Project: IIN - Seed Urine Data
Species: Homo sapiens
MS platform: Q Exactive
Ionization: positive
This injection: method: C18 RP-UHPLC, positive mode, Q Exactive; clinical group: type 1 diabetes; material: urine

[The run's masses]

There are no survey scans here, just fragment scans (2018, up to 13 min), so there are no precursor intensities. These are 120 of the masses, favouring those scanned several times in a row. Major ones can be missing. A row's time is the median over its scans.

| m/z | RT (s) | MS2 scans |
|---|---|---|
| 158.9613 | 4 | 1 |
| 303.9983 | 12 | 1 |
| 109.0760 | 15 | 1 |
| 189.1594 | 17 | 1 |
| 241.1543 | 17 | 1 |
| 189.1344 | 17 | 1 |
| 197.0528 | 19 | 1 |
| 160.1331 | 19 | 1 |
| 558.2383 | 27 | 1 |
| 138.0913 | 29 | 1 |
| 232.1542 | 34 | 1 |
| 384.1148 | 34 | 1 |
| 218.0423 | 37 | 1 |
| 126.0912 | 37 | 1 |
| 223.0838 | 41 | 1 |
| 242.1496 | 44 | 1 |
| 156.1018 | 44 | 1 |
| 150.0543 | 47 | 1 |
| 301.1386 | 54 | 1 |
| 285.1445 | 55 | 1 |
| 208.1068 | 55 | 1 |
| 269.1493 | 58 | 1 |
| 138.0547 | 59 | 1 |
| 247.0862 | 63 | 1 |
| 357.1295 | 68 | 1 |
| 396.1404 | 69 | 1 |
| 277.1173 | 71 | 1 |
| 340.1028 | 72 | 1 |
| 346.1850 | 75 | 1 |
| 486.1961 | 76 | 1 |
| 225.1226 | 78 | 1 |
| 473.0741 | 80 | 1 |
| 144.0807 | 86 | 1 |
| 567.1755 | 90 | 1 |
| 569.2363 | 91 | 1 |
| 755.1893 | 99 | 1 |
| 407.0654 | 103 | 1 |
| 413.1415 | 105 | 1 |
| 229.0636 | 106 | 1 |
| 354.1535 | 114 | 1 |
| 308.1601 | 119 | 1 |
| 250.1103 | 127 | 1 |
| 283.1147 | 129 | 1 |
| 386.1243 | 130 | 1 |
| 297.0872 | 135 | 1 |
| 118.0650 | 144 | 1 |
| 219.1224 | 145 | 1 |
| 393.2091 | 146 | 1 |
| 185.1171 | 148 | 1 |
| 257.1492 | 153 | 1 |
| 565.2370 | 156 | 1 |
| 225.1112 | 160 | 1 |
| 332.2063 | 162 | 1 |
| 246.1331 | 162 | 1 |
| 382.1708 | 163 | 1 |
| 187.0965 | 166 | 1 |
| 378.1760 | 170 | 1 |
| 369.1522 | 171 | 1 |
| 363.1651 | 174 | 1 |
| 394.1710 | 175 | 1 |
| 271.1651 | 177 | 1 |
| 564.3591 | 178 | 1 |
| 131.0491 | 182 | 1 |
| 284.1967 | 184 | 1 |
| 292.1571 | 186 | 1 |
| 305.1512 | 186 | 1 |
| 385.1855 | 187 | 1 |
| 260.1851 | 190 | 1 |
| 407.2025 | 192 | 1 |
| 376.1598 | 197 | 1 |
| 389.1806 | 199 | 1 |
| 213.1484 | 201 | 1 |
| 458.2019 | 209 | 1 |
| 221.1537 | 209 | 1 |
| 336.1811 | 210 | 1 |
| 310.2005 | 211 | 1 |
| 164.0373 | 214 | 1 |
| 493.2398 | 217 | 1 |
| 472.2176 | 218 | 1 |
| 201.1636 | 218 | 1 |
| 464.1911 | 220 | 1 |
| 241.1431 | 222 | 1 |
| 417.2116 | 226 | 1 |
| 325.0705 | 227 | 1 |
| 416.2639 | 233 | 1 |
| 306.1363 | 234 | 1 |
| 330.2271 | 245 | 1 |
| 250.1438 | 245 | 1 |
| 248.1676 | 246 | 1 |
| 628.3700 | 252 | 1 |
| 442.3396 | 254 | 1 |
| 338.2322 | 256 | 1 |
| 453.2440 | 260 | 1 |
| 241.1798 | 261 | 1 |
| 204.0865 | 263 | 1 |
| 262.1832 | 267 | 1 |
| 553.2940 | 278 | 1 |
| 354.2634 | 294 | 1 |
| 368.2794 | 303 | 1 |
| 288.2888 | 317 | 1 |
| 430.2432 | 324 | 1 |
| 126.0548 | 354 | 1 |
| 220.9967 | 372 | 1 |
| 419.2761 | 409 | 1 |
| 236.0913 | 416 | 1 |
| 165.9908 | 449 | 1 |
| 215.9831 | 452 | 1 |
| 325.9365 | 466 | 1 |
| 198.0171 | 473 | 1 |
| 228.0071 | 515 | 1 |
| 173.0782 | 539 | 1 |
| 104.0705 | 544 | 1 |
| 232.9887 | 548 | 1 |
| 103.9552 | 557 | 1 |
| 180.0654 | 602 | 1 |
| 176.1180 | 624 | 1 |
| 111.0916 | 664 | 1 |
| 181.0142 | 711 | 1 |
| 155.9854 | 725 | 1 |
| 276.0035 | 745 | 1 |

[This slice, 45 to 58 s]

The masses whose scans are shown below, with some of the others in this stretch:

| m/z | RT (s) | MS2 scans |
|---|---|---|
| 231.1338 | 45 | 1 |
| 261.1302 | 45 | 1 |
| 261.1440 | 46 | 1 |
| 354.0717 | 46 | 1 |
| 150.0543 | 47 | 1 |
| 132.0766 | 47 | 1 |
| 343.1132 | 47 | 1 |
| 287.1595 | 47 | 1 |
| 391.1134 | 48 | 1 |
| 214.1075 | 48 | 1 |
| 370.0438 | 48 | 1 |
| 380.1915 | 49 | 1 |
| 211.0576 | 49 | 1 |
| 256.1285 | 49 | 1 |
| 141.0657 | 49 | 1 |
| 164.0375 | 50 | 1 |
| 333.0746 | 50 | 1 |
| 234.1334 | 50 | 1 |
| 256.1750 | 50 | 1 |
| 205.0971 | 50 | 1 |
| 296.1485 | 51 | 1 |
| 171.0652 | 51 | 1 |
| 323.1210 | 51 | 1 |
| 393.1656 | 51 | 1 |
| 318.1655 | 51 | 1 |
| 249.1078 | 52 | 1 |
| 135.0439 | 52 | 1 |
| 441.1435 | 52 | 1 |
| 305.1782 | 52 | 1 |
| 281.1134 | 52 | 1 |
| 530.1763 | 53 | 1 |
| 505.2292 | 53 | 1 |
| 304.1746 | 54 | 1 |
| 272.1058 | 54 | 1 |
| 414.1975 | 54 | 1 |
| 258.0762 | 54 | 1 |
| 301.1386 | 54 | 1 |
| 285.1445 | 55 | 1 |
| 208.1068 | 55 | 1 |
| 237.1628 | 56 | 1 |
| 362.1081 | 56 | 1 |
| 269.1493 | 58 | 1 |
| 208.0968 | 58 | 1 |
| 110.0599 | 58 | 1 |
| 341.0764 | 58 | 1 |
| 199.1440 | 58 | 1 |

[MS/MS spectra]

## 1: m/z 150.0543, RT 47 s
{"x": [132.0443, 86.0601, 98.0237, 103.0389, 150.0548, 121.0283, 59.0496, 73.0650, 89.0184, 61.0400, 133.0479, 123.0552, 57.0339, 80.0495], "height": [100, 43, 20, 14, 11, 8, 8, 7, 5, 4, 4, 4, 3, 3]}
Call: The ion is C8H8NO2+. Confidence 1.00.
Assigned peaks: 98.0237 = C4H4NO2+ loss of C4H4 | 121.0283 = C7H5O2+ loss of CH3N | 132.0443 = C8H6NO+ loss of H2O | 150.0548 = C8H8NO2+ precursor

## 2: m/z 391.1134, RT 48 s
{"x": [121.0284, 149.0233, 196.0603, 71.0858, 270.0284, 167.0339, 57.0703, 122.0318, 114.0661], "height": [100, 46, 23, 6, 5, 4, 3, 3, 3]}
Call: The ion is C18H19N2O8+. Confidence 0.98.
Assigned peaks: 71.0858 = C5H11+ | 121.0284 = C7H5O2+ | 149.0233 = C8H5O3+ | 167.0339 = C8H7O4+ | 196.0603 = C9H10NO4+

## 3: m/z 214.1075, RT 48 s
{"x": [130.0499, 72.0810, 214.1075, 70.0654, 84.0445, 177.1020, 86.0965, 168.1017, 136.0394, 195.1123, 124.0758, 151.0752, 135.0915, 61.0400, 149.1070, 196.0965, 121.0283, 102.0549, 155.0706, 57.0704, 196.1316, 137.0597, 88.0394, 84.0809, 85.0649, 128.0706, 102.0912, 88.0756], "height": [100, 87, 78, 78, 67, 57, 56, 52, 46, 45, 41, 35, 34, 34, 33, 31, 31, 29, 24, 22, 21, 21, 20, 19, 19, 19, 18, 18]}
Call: Likely formula C10H15NO4 ([M+H]+, ion C10H16NO4+). Confidence 0.84.
Assigned peaks: 57.0704 = C4H9+ | 70.0654 = C4H8N+ | 72.0810 = C4H10N+ | 84.0445 = C4H6NO+ | 84.0809 = C5H10N+ | 85.0649 = C5H9O+ | 86.0965 = C5H12N+ | 88.0394 = C3H6NO2+ | 88.0756 = C4H10NO+ | 102.0549 = C4H8NO2+ | 102.0912 = C5H12NO+ | 121.0283 = C7H5O2+ | 124.0758 = C7H10NO+ loss of C3H6O3 | 128.0706 = C6H10NO2+ loss of C4H6O2 | 130.0499 = C5H8NO3+ loss of C5H8O | 136.0394 = C7H6NO2+ | 137.0597 = C8H9O2+ loss of C2H7NO2 | 151.0752 = C9H11O2+ loss of CH5NO2 | 155.0706 = C8H11O3+ loss of C2H5NO | 168.1017 = C9H14NO2+ loss of CH2O2 | 196.0965 = C10H14NO3+ loss of H2O | 214.1075 = C10H16NO4+ precursor

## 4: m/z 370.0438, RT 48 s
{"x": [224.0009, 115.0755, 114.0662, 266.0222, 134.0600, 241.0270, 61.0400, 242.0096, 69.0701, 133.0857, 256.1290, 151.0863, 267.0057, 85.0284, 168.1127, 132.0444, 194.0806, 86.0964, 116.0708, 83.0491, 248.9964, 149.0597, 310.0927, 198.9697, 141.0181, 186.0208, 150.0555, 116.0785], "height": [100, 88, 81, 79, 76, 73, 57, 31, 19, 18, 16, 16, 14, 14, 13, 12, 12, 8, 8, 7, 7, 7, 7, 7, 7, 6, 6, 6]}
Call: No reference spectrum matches. No formula scored well. Fragments with one fitting formula: 168.1127 C8H14N3O+, 116.0708 C5H10NO2+, 115.0755 C6H11O2+, 114.0662 C4H8N3O+, 86.0964 C5H12N+, 85.0284 C4H5O2+, 83.0491 C5H7O+, 69.0701 C5H9+.

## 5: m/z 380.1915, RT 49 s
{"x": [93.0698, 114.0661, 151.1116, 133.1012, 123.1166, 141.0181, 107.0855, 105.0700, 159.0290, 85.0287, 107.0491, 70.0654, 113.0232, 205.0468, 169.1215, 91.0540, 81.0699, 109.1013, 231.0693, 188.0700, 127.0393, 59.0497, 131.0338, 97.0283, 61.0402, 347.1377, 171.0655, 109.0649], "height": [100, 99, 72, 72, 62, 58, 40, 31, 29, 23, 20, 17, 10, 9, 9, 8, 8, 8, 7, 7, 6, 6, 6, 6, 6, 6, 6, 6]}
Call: Likely formula C16H26O9 ([M+NH4]+, ion C16H30NO9+). Confidence 0.94.
Assigned peaks: 59.0497 = C3H7O+ | 81.0699 = C6H9+ | 85.0287 = C4H5O2+ | 91.0540 = C7H7+ | 93.0698 = C7H9+ | 97.0283 = C5H5O2+ | 105.0700 = C8H9+ | 107.0491 = C7H7O+ | 107.0855 = C8H11+ | 109.0649 = C7H9O+ | 109.1013 = C8H13+ | 113.0232 = C5H5O3+ | 123.1166 = C9H15+ | 127.0393 = C6H7O3+ | 131.0338 = C5H7O4+ | 133.1012 = C10H13+ | 141.0181 = C6H5O4+ | 151.1116 = C10H15O+ | 159.0290 = C6H7O5+ | 169.1215 = C10H17O2+ | 171.0655 = C8H11O4+ | 188.0700 = C11H10NO2+

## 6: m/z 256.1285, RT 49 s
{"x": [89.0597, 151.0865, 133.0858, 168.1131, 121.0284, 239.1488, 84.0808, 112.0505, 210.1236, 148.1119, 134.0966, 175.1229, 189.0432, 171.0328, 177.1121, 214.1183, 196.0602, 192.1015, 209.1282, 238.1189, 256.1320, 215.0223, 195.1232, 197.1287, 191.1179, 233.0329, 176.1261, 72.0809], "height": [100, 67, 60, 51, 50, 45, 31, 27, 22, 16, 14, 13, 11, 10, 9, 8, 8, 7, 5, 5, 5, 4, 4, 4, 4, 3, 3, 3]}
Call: Tentative composition C11H18N3O4+. Confidence 0.83.
Assigned peaks: 84.0808 = C5H10N+ | 89.0597 = C4H9O2+ | 112.0505 = C4H6N3O+ | 121.0284 = C7H5O2+ | 133.0858 = C6H13O3+ | 134.0966 = C9H12N+ | 148.1119 = C10H14N+ | 151.0865 = C8H11N2O+ | 168.1131 = C8H14N3O+ loss of C3H4O3 | 196.0602 = C9H10NO4+ loss of C2H8N2 | 210.1236 = C10H16N3O2+ loss of CH2O2 | 214.1183 = C9H16N3O3+ loss of C2H2O | 238.1189 = C11H16N3O3+ loss of H2O | 256.1320 = C11H18N3O4+ precursor

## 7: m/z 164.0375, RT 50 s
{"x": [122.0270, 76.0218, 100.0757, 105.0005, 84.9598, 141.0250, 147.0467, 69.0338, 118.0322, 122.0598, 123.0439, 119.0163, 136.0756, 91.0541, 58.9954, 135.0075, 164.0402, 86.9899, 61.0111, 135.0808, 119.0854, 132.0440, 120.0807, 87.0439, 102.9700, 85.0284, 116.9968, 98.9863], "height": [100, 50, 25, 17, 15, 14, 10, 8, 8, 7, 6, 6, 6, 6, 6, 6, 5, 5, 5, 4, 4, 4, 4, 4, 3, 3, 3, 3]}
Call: The ion is C5H10NO3S+. Confidence 1.00. Likely class: Carboxylic acids and derivatives.
Assigned peaks: 58.9954 = C2H3S+ | 61.0111 = C2H5S+ | 69.0338 = C4H5O+ loss of CH5NO2S | 76.0218 = C2H6NS+ loss of C3H4O3 | 86.9899 = C3H3OS+ loss of C2H7NO2 | 100.0757 = C5H10NO+ loss of O2S | 105.0005 = C3H5O2S+ loss of C2H5NO | 118.0322 = C4H8NOS+ loss of CH2O2 | 119.0163 = C4H7O2S+ loss of CH3NO | 122.0270 = C3H8NO2S+ loss of C2H2O

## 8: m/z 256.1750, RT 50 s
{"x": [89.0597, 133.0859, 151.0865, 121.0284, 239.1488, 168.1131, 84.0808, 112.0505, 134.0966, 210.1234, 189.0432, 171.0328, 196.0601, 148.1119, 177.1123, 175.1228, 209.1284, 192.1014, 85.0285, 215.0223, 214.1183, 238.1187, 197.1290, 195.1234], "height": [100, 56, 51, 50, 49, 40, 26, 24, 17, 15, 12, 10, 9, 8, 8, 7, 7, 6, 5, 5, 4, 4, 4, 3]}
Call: The ion is C10H26NO6+. Confidence 1.00. Likely class: Organooxygen compounds.
Assigned peaks: 85.0285 = C4H5O2+ | 89.0597 = C4H9O2+ | 133.0859 = C6H13O3+ | 177.1123 = C8H17O4+ | 239.1488 = C10H23O6+ loss of NH3

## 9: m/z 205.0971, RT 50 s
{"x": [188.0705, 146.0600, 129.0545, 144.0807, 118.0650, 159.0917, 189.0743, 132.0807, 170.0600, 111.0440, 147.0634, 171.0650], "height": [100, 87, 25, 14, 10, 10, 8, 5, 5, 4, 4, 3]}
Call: Neutral formula C11H12N2O2 ([M+H]+); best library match Tryptophan, SMILES c12ccccc1[nH]cc2CC(N)C(=O)O. The spectrum does not separate it from O=C(O)CNCc1c[nH]c2ccccc12. Compound class: Organoheterocyclic compounds > Indoles and derivatives.
Assigned peaks: 118.0650 = C8H8N+ loss of C3H5NO2 | 132.0807 = C9H10N+ loss of C2H3NO2 | 144.0807 = C10H10N+ loss of CH3NO2 | 146.0600 = C9H8NO+ loss of C2H5NO | 159.0917 = C10H11N2+ loss of CH2O2 | 170.0600 = C11H8NO+ loss of H2O + NH3 | 188.0705 = C11H10NO2+ loss of NH3

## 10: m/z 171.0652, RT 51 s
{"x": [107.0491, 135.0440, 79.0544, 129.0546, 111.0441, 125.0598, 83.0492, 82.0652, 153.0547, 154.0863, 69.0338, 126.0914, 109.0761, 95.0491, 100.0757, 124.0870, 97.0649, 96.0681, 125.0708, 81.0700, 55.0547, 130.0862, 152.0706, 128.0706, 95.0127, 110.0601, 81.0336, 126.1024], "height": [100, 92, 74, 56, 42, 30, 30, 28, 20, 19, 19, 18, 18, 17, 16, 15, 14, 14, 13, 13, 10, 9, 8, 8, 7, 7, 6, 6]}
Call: The ion is C8H11O4+. Confidence 1.00.
Assigned peaks: 55.0547 = C4H7+ | 69.0338 = C4H5O+ | 79.0544 = C6H7+ loss of C2H4O4 | 81.0336 = C5H5O+ loss of C3H6O3 | 81.0700 = C6H9+ loss of C2H2O4 | 83.0492 = C5H7O+ loss of C3H4O3 | 95.0127 = C5H3O2+ loss of C3H8O2 | 95.0491 = C6H7O+ loss of C2H4O3 | 97.0649 = C6H9O+ loss of C2H2O3 | 107.0491 = C7H7O+ loss of CH2O2 + H2O | 111.0441 = C6H7O2+ loss of C2H4O2 | 125.0598 = C7H9O2+ loss of CH2O2 | 129.0546 = C6H9O3+ loss of C2H2O | 135.0440 = C8H7O2+ loss of 2 H2O | 153.0547 = C8H9O3+ loss of H2O

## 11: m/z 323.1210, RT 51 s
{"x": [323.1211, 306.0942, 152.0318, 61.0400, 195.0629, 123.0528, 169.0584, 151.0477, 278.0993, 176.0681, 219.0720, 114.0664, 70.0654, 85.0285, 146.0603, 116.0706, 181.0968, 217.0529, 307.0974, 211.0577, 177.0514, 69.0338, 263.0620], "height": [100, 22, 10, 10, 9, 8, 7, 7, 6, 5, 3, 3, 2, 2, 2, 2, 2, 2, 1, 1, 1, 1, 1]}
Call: Likely formula C13H20N2O6 ([M+Na]+, ion C13H20N2NaO6+). Confidence 0.93. Likely class: Carboxylic acids and derivatives.
Assigned peaks: 70.0654 = C4H8N+ | 85.0285 = C4H5O2+ | 116.0706 = C5H10NO2+ | 123.0528 = C4H8N2NaO+ | 146.0603 = C9H8NO+ | 151.0477 = C5H8N2NaO2+ | 152.0318 = C5H7NNaO3+ | 169.0584 = C5H10N2NaO3+ | 176.0681 = C8H11NNaO2+ | 181.0968 = C9H13N2O2+ | 195.0629 = C8H12NaO4+ | 211.0577 = C8H12NaO5+ | 278.0993 = C12H17NNaO5+ loss of CH3NO | 306.0942 = C13H17NNaO6+ loss of NH3 | 323.1211 = C13H20N2NaO6+ precursor

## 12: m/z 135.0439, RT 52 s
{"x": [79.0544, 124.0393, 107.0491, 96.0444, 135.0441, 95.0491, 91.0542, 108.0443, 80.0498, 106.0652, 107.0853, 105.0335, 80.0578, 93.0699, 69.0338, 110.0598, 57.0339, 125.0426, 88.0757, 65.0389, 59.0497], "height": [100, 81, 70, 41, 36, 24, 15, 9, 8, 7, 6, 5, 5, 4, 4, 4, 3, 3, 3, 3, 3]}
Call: The ion is C8H7O2+. Possibly formed in the source. Confidence 1.00.
Assigned peaks: 69.0338 = C4H5O+ loss of C4H2O | 79.0544 = C6H7+ loss of C2O2 | 91.0542 = C7H7+ loss of CO2 | 105.0335 = C7H5O+ loss of CH2O | 107.0491 = C7H7O+ loss of CO | 135.0441 = C8H7O2+ precursor

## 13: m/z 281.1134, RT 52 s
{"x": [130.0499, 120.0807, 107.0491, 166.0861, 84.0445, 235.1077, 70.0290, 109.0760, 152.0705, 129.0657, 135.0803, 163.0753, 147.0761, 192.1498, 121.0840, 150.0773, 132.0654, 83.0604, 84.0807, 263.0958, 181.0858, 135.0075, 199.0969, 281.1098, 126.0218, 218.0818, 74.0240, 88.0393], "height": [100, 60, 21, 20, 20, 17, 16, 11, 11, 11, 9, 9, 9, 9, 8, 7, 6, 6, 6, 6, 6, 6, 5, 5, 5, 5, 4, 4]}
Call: Likely formula C13H16N2O5 ([M+H]+, ion C13H17N2O5+). Confidence 0.95. Likely class: Carboxylic acids and derivatives.
Assigned peaks: 70.0290 = C3H4NO+ | 74.0240 = C2H4NO2+ | 83.0604 = C4H7N2+ | 84.0445 = C4H6NO+ | 84.0807 = C5H10N+ | 88.0393 = C3H6NO2+ | 107.0491 = C7H7O+ | 109.0760 = C6H9N2+ | 120.0807 = C8H10N+ | 129.0657 = C5H9N2O2+ | 130.0499 = C5H8NO3+ | 132.0654 = C5H10NO3+ | 135.0803 = C9H11O+ | 147.0761 = C5H11N2O3+ | 152.0705 = C8H10NO2+ | 163.0753 = C10H11O2+ | 166.0861 = C9H12NO2+ | 181.0858 = C10H13O3+ | 199.0969 = C10H15O4+ loss of C3H2N2O | 218.0818 = C12H12NO3+ loss of CH5NO2 | 235.1077 = C12H15N2O3+ loss of CH2O2 | 281.1098 = C13H17N2O5+ precursor
Structure candidates for C13H16N2O5 [M+H]+, most likely first: 3-hydroxyphenylacetoylglutamine, NC(=O)CCC(NC(=O)Cc1cccc(O)c1)C(=O)O (0.10) | NC(=O)CCC(NC(=O)Cc1ccc(O)cc1)C(=O)O (in silico) (0.06) | none of these (0.84)

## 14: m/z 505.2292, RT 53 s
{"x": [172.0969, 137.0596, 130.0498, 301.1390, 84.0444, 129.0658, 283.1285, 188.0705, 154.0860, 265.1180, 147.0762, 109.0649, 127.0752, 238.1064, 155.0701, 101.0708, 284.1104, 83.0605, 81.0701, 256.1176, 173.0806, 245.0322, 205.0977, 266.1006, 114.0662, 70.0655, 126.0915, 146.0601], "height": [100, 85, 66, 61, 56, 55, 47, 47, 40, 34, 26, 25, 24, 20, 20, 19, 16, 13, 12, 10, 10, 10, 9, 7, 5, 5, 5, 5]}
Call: Likely formula C24H32N4O8 ([M+H]+, ion C24H33N4O8+). Confidence 0.96. Likely class: Carboxylic acids and derivatives.
Assigned peaks: 70.0655 = C4H8N+ | 81.0701 = C6H9+ | 83.0605 = C4H7N2+ | 84.0444 = C4H6NO+ | 101.0708 = C4H9N2O+ | 109.0649 = C7H9O+ | 114.0662 = C4H8N3O+ | 126.0915 = C7H12NO+ | 127.0752 = C7H11O2+ | 129.0658 = C5H9N2O2+ | 130.0498 = C5H8NO3+ | 137.0596 = C8H9O2+ | 146.0601 = C9H8NO+ | 147.0762 = C5H11N2O3+ | 154.0860 = C8H12NO2+ | 155.0701 = C8H11O3+ | 172.0969 = C8H14NO3+ | 173.0806 = C8H13O4+ | 188.0705 = C11H10NO2+ | 205.0977 = C11H13N2O2+ | 238.1064 = C12H16NO4+ | 256.1176 = C12H18NO5+ | 265.1180 = C13H17N2O4+ | 283.1285 = C13H19N2O5+ | 284.1104 = C11H16N4O5+• | 301.1390 = C13H21N2O6+

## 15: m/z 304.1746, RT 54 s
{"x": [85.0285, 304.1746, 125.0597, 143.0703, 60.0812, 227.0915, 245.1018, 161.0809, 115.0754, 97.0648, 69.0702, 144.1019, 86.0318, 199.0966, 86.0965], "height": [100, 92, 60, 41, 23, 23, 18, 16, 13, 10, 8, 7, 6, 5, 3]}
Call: Level 3: CAR 7:1;O2 | C14H25NO6 | [M+H]+.
Assigned peaks: 60.0812 = C3H10N+ | 69.0702 = C5H9+ | 85.0285 = C4H5O2+ | 97.0648 = C6H9O+ | 115.0754 = C6H11O2+ | 125.0597 = C7H9O2+ | 143.0703 = C7H11O3+ | 144.1019 = C7H14NO2+ | 161.0809 = C7H13O4+ | 199.0966 = C10H15O4+ | 227.0915 = C11H15O5+ | 245.1018 = C11H17O6+ loss of C3H9N | 304.1746 = C14H26NO6+ precursor

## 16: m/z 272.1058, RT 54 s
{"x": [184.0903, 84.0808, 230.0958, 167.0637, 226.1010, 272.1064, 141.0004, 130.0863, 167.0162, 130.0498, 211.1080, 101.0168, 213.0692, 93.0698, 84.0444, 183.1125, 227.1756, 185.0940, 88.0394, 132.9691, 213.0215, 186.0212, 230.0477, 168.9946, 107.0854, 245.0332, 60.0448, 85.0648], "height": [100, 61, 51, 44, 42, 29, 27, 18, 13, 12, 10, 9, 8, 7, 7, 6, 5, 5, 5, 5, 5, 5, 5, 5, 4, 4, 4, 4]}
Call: Likely formula C11H17N3O3S ([M+H]+, ion C11H18N3O3S+). Confidence 0.75.
Assigned peaks: 84.0444 = C4H6NO+ | 84.0808 = C5H10N+ | 88.0394 = C3H6NO2+ | 93.0698 = C7H9+ | 101.0168 = C3H5N2S+ | 107.0854 = C8H11+ | 130.0498 = C5H8NO3+ | 130.0863 = C6H12NO2+ | 141.0004 = C6H5O2S+ | 167.0162 = C8H7O2S+ | 167.0637 = C8H11N2S+ | 168.9946 = C7H5O3S+ | 183.1125 = C9H15N2O2+ loss of C2H3NOS | 184.0903 = C8H14N3S+ loss of C3H4O3 | 186.0212 = C7H8NO3S+ loss of C4H10N2 | 211.1080 = C10H15N2O3+ loss of CH3NS | 213.0692 = C9H13N2O2S+ loss of C2H5NO | 226.1010 = C10H16N3OS+ loss of CH2O2 | 230.0958 = C9H16N3O2S+ loss of C2H2O | 272.1064 = C11H18N3O3S+ precursor

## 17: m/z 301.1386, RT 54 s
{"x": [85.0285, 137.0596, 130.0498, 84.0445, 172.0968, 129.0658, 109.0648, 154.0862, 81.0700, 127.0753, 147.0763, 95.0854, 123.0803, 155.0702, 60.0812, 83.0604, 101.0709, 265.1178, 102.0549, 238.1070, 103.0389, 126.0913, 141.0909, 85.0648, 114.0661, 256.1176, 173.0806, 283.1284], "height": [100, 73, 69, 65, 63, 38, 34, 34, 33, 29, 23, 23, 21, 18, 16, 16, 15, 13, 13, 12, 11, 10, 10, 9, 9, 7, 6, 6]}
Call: Elutes with scan 11, and the two masses fit one molecule, C13H20N2O6, as [M+Na]+ there and [M+H]+ here. So this ion is probably C13H21N2O6+.
Assigned peaks: 60.0812 = C3H10N+ | 81.0700 = C6H9+ | 83.0604 = C4H7N2+ | 84.0445 = C4H6NO+ | 85.0285 = C4H5O2+ | 85.0648 = C5H9O+ | 95.0854 = C7H11+ | 101.0709 = C4H9N2O+ | 102.0549 = C4H8NO2+ | 103.0389 = C4H7O3+ | 109.0648 = C7H9O+ | 123.0803 = C8H11O+ | 126.0913 = C7H12NO+ | 127.0753 = C7H11O2+ | 129.0658 = C5H9N2O2+ | 130.0498 = C5H8NO3+ | 137.0596 = C8H9O2+ | 141.0909 = C8H13O2+ | 147.0763 = C5H11N2O3+ | 154.0862 = C8H12NO2+ | 155.0702 = C8H11O3+ | 172.0968 = C8H14NO3+ | 173.0806 = C8H13O4+ | 238.1070 = C12H16NO4+ loss of CH5NO2 | 256.1176 = C12H18NO5+ loss of CH3NO | 265.1178 = C13H17N2O4+ loss of 2 H2O | 283.1284 = C13H19N2O5+ loss of H2O

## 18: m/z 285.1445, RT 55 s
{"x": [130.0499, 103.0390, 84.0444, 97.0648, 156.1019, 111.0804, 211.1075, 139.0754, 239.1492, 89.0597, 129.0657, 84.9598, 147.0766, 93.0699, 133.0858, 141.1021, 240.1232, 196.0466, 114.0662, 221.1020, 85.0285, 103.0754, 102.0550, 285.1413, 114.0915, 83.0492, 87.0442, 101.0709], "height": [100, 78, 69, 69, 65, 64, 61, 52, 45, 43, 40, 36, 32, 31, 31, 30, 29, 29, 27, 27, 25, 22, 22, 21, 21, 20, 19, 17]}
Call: Tentative composition C13H21N2O5+. Confidence 0.56.
Assigned peaks: 83.0492 = C5H7O+ | 84.0444 = C4H6NO+ | 85.0285 = C4H5O2+ | 87.0442 = C4H7O2+ | 89.0597 = C4H9O2+ | 93.0699 = C7H9+ | 97.0648 = C6H9O+ | 101.0709 = C4H9N2O+ | 102.0550 = C4H8NO2+ | 103.0390 = C4H7O3+ | 103.0754 = C5H11O2+ | 111.0804 = C7H11O+ | 114.0915 = C6H12NO+ | 129.0657 = C5H9N2O2+ | 130.0499 = C5H8NO3+ | 133.0858 = C6H13O3+ | 139.0754 = C8H11O2+ | 141.1021 = C7H13N2O+ | 147.0766 = C5H11N2O3+ | 156.1019 = C8H14NO2+ | 211.1075 = C10H15N2O3+ loss of C3H6O2 | 240.1232 = C12H18NO4+ loss of CH3NO | 285.1413 = C13H21N2O5+ precursor

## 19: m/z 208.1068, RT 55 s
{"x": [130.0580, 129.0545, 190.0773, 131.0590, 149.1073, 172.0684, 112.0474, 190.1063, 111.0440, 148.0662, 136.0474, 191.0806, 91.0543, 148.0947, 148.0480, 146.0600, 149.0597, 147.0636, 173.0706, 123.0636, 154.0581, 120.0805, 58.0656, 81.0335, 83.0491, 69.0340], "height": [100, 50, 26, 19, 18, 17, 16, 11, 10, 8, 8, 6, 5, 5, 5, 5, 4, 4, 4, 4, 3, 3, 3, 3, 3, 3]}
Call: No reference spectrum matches. No formula scored well. Fragments with one fitting formula: 149.1073 C9H13N2+, 129.0545 C6H9O3+, 111.0440 C6H7O2+, 91.0543 C7H7+.

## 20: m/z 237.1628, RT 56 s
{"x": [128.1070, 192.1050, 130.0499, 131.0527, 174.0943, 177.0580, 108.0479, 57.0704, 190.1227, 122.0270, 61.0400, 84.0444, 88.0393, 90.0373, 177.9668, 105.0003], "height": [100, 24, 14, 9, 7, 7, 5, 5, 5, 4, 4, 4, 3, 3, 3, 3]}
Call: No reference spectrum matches. Ranked ion formulas (unconfirmed): C10H25N2O2S+, score 0.18. Precursor loses C2H7N to 192.1050.

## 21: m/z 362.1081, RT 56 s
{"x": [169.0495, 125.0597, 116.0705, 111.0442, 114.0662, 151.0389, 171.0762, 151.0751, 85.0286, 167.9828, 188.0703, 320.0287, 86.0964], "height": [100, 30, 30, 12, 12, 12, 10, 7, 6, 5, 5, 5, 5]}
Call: The ion is C14H20NO10+. Confidence 0.99.
Assigned peaks: 85.0286 = C4H5O2+ | 111.0442 = C6H7O2+ | 125.0597 = C7H9O2+ | 151.0389 = C8H7O3+ | 151.0751 = C9H11O2+ | 169.0495 = C8H9O4+ | 188.0703 = C11H10NO2+

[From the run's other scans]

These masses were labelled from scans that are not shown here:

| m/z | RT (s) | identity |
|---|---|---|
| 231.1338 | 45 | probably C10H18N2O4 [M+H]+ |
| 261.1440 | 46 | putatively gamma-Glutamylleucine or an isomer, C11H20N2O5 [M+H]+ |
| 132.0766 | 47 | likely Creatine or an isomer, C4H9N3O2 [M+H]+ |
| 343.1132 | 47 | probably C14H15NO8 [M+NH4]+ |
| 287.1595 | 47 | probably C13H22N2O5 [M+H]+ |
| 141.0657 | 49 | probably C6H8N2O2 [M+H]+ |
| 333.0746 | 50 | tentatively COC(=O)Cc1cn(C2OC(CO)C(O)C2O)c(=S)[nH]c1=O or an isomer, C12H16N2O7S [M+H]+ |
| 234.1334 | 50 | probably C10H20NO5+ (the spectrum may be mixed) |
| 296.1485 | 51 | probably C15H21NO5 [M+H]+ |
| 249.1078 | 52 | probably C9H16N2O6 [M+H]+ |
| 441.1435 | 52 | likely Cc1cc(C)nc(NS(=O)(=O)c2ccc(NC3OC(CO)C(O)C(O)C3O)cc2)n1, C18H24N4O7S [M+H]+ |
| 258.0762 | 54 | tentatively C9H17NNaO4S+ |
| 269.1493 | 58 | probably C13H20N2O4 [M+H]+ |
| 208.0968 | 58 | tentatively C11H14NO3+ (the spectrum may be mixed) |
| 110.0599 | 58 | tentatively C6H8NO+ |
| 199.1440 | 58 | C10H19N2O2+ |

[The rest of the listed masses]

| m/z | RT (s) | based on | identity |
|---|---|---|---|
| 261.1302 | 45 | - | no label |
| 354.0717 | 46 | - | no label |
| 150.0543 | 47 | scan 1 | C8H8NO2+ |
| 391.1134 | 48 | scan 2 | C18H19N2O8+ |
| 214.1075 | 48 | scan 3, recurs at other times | probably C10H15NO4 [M+H]+ (perhaps background, or a peak's tail) |
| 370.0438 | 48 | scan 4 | no label |
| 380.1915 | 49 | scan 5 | probably C16H26O9 [M+NH4]+ |
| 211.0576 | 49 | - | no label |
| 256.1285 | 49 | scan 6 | tentatively C11H18N3O4+ |
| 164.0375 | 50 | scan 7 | C5H10NO3S+ |
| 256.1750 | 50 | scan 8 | C10H26NO6+ |
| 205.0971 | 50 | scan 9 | putatively Tryptophan or an isomer, C11H12N2O2 [M+H]+ |
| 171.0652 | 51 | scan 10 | C8H11O4+ |
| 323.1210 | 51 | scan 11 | probably C13H20N2O6 [M+Na]+ |
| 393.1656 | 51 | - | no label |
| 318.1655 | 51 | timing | probably [M+NH4]+ of the molecule that gives 323.1210 (C13H20N2O6) |
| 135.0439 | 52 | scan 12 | C8H7O2+ |
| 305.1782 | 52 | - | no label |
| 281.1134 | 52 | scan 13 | probably C13H16N2O5 [M+H]+ |
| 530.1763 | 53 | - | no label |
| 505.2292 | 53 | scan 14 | probably C24H32N4O8 [M+H]+ |
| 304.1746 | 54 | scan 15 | CAR 7:1;O2, C14H25NO6 [M+H]+ |
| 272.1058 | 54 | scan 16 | probably C11H17N3O3S [M+H]+ |
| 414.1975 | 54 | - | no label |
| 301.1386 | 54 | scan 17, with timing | probably [M+H]+ of the molecule that gives 323.1210 (C13H20N2O6) |
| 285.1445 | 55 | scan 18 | tentatively C13H21N2O5+ |
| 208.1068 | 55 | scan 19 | no label |
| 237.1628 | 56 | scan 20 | no label |
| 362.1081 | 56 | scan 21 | C14H20NO10+ |
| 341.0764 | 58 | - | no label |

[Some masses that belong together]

- At 51 s, 3 masses probably come from one molecule, C13H20N2O6: 323.1210 [M+Na]+, 301.1386 [M+H]+ and 318.1655 [M+NH4]+.